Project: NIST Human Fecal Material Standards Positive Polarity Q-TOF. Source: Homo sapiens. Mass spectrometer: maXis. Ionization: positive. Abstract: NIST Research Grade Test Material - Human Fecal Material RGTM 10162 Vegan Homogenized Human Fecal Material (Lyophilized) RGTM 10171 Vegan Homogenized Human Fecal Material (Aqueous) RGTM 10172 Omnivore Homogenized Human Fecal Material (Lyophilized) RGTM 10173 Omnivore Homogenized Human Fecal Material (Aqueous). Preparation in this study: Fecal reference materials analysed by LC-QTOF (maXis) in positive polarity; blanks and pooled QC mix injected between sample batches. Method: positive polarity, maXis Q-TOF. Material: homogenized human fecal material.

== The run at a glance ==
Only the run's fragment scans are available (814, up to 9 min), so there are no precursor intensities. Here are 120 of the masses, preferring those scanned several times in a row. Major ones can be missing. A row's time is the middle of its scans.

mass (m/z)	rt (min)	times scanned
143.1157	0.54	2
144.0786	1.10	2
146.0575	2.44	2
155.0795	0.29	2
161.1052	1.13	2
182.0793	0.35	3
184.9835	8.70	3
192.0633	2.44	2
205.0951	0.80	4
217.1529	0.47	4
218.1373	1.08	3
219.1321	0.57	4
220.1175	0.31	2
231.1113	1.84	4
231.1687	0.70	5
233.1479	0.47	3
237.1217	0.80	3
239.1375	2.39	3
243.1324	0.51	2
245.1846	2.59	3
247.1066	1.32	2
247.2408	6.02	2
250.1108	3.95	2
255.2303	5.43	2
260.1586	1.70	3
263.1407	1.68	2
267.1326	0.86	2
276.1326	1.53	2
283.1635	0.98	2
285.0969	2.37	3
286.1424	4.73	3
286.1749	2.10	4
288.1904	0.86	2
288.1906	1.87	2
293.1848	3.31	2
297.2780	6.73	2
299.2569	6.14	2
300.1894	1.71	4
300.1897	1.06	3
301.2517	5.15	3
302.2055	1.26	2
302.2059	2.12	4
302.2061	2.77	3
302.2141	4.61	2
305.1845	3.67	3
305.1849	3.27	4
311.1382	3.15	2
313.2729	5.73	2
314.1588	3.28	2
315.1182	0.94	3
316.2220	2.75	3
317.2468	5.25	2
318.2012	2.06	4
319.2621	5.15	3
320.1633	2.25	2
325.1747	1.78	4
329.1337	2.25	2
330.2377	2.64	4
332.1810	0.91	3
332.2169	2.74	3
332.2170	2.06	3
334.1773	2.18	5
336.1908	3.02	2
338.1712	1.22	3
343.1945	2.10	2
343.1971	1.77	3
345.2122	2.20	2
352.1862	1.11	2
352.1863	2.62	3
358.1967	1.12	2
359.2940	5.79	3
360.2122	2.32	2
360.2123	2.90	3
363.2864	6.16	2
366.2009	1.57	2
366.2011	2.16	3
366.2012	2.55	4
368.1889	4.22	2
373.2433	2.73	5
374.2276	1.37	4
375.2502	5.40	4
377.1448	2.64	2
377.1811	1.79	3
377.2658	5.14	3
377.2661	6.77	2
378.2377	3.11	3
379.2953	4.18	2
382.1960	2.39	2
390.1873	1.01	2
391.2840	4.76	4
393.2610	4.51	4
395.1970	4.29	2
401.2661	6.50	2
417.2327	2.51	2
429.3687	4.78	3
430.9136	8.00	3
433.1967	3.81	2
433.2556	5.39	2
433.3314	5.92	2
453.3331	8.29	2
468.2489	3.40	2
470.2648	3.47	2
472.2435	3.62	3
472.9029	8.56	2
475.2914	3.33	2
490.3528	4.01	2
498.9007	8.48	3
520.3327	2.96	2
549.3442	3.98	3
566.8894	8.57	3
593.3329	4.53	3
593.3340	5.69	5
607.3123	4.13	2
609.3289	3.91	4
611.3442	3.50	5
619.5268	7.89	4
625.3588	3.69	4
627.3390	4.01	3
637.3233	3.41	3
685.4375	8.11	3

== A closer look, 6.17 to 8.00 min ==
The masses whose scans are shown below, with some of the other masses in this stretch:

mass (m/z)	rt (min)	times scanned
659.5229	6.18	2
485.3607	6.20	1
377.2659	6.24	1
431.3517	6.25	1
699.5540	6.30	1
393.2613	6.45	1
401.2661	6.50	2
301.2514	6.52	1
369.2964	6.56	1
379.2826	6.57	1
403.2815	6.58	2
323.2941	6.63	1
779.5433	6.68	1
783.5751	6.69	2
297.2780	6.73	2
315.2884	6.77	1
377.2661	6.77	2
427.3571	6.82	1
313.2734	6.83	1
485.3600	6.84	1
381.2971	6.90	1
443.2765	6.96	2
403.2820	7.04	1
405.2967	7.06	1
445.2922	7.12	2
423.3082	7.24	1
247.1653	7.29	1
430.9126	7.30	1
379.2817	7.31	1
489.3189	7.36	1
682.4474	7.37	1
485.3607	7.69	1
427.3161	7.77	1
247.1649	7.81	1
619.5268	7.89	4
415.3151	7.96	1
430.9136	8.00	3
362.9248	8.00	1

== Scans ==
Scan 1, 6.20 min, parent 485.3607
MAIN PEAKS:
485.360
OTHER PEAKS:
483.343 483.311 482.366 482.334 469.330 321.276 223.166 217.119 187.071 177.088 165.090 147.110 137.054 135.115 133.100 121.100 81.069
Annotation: Small ions: 147.110 C6H15N2O2+, 133.100 C10H13+, 121.100 C9H13+, 81.069 C6H9+.

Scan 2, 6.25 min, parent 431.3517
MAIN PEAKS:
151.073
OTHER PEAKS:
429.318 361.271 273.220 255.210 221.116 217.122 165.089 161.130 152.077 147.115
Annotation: Tentative composition C28H47O3+. (p = 0.79).
Peaks: 151.073 = C9H11O2+ | 165.089 = C10H13O2+ | 221.116 = C13H17O3+ | 255.210 = C19H27+ | 273.220 = C19H29O+ | 361.271 = C23H37O3+ (loss of C5H10)
Possible structures for C28H46O3 [M+H]+ (probability): Cc1c(O)cc2c(c1C)OC(C)(C(=O)CCC(C)CCCC(C)CCCC(C)C)CC2 (in silico), p=0.08 | Cc1c(O)cc2c(c1C)OC(C)(CCCC(C)CCCC(C)CCCC(C)C)CC2=O, p=0.05 | Cc1cc(O)c(C=O)c2c1OC(C)(CCCC(C)CCCC(C)CCCC(C)C)CC2, p=0.04 | Cc1c(O)cc2c(c1C)OC(C)(CCCC(C)CCCC(C)CCCC(C)C=O)CC2 (in silico), p=0.03 | other, p=0.80

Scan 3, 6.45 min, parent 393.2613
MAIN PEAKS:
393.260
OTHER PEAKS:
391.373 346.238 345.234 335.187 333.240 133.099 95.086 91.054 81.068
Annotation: Tentative composition C21H38NaO5+. This scan alone may not settle the call. (p = 0.69).
Peaks: 91.054 = C7H7+ | 95.086 = C7H11+ | 133.099 = C10H13+ | 345.234 = C20H34NaO3+ (loss of CH4O2) | 393.260 = C21H38NaO5+ precursor
Possible structures for C21H38O5 [M+Na]+ (probability): 1,4r-diacetoxy-2r-hydroxy-n-heptadeca-16-ene, C=CCCCCCCCCCCCC(CC(O)COC(C)=O)OC(C)=O, p=0.07 | 1,2r-diacetoxy-4r-hydroxy-n-heptadeca-16-ene, C=CCCCCCCCCCCCC(O)CC(COC(C)=O)OC(C)=O, p=0.03 | other, p=0.90

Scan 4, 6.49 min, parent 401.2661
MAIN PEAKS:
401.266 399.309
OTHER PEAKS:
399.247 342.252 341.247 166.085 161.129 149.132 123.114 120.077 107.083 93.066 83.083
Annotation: Tentative composition C23H38NaO4+. Another ion of the same compound would help confirm this.

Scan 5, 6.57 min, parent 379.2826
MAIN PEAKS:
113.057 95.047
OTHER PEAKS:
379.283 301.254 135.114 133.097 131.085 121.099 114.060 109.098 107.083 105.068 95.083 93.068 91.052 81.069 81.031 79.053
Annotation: Ion C23H39O4+, likely [M+H]+ of C23H38O4; structure open. (p = 0.70).
Peaks: 79.053 = C6H7+ | 81.069 = C6H9+ | 91.052 = C7H7+ | 93.068 = C7H9+ | 95.047 = C6H7O+ | 95.083 = C7H11+ | 105.068 = C8H9+ | 107.083 = C8H11+ | 113.057 = C6H9O2+ | 121.099 = C9H13+ | 131.085 = C10H11+ | 135.114 = C10H15+ | 379.283 = C23H39O4+ precursor
Possible structures for C23H38O4 [M+H]+ (probability): Persenone A, CCCCCC=CCC=CCCCCCC=CC(=O)CC(O)COC(C)=O, p=0.49 | other, p=0.51

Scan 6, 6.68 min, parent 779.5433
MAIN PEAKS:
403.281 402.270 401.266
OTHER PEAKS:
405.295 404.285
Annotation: Tentative composition C46H76NaO8+. Another ion of the same compound would help confirm this. (p = 0.52)

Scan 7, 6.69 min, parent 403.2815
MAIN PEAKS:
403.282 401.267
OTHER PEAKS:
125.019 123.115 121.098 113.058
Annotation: Ion C23H40NaO4+, likely [M+Na]+ of C23H40O4; structure open.

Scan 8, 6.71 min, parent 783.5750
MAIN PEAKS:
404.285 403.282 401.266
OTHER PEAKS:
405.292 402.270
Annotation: Tentative composition C46H80NaO8+. (p = 0.60)

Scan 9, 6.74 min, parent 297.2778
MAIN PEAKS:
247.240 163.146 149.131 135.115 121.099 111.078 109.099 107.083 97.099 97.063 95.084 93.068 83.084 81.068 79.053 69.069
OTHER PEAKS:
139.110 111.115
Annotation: Ion C19H37O2+, likely [M+H]+ of C19H36O2; structure open. (p = 0.83). Likely class: Fatty Acyls.
Peaks: 69.069 = C5H9+ | 79.053 = C6H7+ | 81.068 = C6H9+ | 83.084 = C6H11+ | 93.068 = C7H9+ | 95.084 = C7H11+ | 97.063 = C6H9O+ | 97.099 = C7H13+ | 107.083 = C8H11+ | 109.099 = C8H13+ | 111.078 = C7H11O+ | 111.115 = C8H15+ | 121.099 = C9H13+ | 135.115 = C10H15+ | 139.110 = C9H15O+ | 149.131 = C11H17+ | 163.146 = C12H19+ | 247.240 = C18H31+

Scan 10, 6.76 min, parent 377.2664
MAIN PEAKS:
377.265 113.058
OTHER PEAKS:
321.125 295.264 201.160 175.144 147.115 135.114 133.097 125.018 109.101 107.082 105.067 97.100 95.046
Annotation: Tentative composition C21H38NaO4+. (p = 0.56).
Peaks: 95.046 = C4H8NaO+ | 97.100 = C7H13+ | 109.101 = C8H13+ | 113.058 = C6H9O2+ | 147.115 = C11H15+ | 377.265 = C21H38NaO4+ precursor
Possible structures for C21H38O4 [M+Na]+ (probability): CCCCCCC=CCCCCCCCC(=O)CC(O)COC(C)=O (in silico), p=0.13 | other, p=0.87

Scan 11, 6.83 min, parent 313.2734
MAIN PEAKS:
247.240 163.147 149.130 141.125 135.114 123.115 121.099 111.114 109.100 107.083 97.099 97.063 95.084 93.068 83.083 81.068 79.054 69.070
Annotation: Ion C19H37O3+, likely [M+H]+ of C19H36O3; structure open. (p = 0.78).
Peaks: 69.070 = C5H9+ | 79.054 = C6H7+ | 81.068 = C6H9+ | 93.068 = C7H9+ | 95.084 = C7H11+ | 97.063 = C6H9O+ | 97.099 = C7H13+ | 107.083 = C8H11+ | 109.100 = C8H13+ | 121.099 = C9H13+ | 123.115 = C9H15+ | 135.114 = C10H15+ | 141.125 = C9H17O+ | 149.130 = C11H17+ | 163.147 = C12H19+ | 247.240 = C18H31+

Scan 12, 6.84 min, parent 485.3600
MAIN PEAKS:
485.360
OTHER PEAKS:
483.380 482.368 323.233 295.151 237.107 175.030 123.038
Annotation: The ion is C29H50NaO4+. Another ion of the same compound would help confirm this.

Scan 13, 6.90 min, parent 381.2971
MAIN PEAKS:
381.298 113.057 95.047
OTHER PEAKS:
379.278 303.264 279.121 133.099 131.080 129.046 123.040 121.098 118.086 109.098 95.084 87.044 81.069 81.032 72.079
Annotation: Tentative composition C23H41O4+. Another ion of the same compound would help confirm this. (p = 0.61).
Peaks: 81.032 = C5H5O+ | 81.069 = C6H9+ | 87.044 = C4H7O2+ | 95.047 = C6H7O+ | 95.084 = C7H11+ | 113.057 = C6H9O2+ | 133.099 = C10H13+ | 303.264 = C21H35O+ (loss of C2H6O3) | 381.298 = C23H41O4+ precursor

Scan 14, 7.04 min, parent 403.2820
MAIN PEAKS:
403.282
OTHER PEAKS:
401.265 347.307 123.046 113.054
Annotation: Tentative composition C23H40NaO4+. This scan alone may not settle the call.

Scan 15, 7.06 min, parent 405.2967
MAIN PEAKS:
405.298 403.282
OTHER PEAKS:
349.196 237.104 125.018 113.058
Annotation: Formula candidates: C25H41O4+ 0.26.

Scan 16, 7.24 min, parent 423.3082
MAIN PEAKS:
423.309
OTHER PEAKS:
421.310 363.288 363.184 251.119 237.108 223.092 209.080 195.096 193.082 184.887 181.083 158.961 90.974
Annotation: Tentative composition C25H43O5+. Another ion of the same compound would help confirm this.

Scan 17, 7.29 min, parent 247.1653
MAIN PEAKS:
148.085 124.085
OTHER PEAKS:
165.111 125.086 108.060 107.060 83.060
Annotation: Tentative composition C12H19N6+. (p = 0.74).
Peaks: 83.060 = C4H7N2+ | 107.060 = C6H7N2+ | 124.085 = C6H10N3+ | 148.085 = C8H10N3+ (loss of C4H9N3) | 165.111 = C8H13N4+ (loss of C4H6N2)

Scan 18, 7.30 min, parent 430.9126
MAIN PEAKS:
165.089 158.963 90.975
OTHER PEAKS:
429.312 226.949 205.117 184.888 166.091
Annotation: Reads as salt cluster ion. (p = 0.85)

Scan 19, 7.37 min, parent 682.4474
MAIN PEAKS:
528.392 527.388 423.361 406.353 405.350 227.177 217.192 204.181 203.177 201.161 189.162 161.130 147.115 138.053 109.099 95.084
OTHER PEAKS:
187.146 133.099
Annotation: [M+H]+ of C44H59NO5; a weak lead is 7-Epizucchini factor A, CC1(COC(=O)c2ccccc2)CCC2(C)CCC3(C)C4=C(CCC3(C)C2C1)C1(C)CCC(OC(=O)c2ccc(N)cc2)C(C)(C)C1CC4O or something close to it. (p = 0.51).
Peaks: 95.084 = C7H11+ | 109.099 = C8H13+ | 133.099 = C10H13+ | 138.053 = C7H8NO2+ | 147.115 = C11H15+ | 161.130 = C12H17+ | 187.146 = C14H19+ | 189.162 = C14H21+ | 201.161 = C15H21+ | 203.177 = C15H23+ | 217.192 = C16H25+ | 227.177 = C17H23+ | 423.361 = C30H47O+ | 527.388 = C37H51O2+
Possible structures for C44H59NO5 [M+H]+ (probability): 7-Epizucchini factor A, CC1(COC(=O)c2ccccc2)CCC2(C)CCC3(C)C4=C(CCC3(C)C2C1)C1(C)CCC(OC(=O)c2ccc(N)cc2)C(C)(C)C1CC4O, p=0.42 | other, p=0.58

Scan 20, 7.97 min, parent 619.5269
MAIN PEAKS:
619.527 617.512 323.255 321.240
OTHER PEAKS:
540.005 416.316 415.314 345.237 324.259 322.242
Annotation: Tentative composition C37H72NaO5+.

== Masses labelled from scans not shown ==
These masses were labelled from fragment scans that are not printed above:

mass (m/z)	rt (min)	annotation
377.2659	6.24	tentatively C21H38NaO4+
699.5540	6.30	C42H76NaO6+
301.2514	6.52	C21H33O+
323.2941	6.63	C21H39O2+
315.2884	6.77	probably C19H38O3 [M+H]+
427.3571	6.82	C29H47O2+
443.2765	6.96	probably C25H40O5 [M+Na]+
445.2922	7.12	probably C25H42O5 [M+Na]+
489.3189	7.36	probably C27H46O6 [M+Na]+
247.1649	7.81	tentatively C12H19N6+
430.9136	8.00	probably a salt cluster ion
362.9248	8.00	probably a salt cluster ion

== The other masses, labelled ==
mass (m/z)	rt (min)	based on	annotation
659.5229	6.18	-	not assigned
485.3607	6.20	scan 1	not assigned
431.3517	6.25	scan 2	tentatively C28H47O3+
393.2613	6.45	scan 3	tentatively C21H38NaO5+
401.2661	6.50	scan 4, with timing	probably [M+Na]+ of the molecule that gives 379.2826 (C23H38O4)
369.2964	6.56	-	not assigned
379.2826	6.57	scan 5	probably C23H38O4 [M+H]+
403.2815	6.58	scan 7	probably C23H40O4 [M+Na]+
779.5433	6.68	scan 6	tentatively C46H76NaO8+
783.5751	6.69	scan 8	tentatively C46H80NaO8+
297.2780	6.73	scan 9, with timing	probably [M+H-H2O]+ of the molecule that gives 315.2884 (C19H38O3)
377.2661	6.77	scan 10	tentatively C21H38NaO4+
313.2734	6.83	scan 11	probably C19H36O3 [M+H]+
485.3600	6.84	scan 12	probably C29H50NaO4+
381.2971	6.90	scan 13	tentatively C23H41O4+
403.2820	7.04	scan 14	tentatively C23H40NaO4+
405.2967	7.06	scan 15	not assigned
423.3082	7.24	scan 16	tentatively C25H43O5+
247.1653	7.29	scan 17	tentatively C12H19N6+
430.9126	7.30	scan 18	probably a salt cluster ion
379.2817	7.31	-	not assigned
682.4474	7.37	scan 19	tentatively 7-Epizucchini factor A or an isomer, C44H59NO5 [M+H]+
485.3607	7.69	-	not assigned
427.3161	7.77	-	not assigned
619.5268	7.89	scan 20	tentatively C37H72NaO5+
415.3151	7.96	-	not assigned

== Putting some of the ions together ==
- At 6.57 min, 2 masses probably come from one molecule, C23H38O4: 379.2826 [M+H]+ and 401.2661 [M+Na]+.
- At 6.77 min, 2 masses probably come from one molecule, C19H38O3: 315.2884 [M+H]+ and 297.2780 [M+H-H2O]+.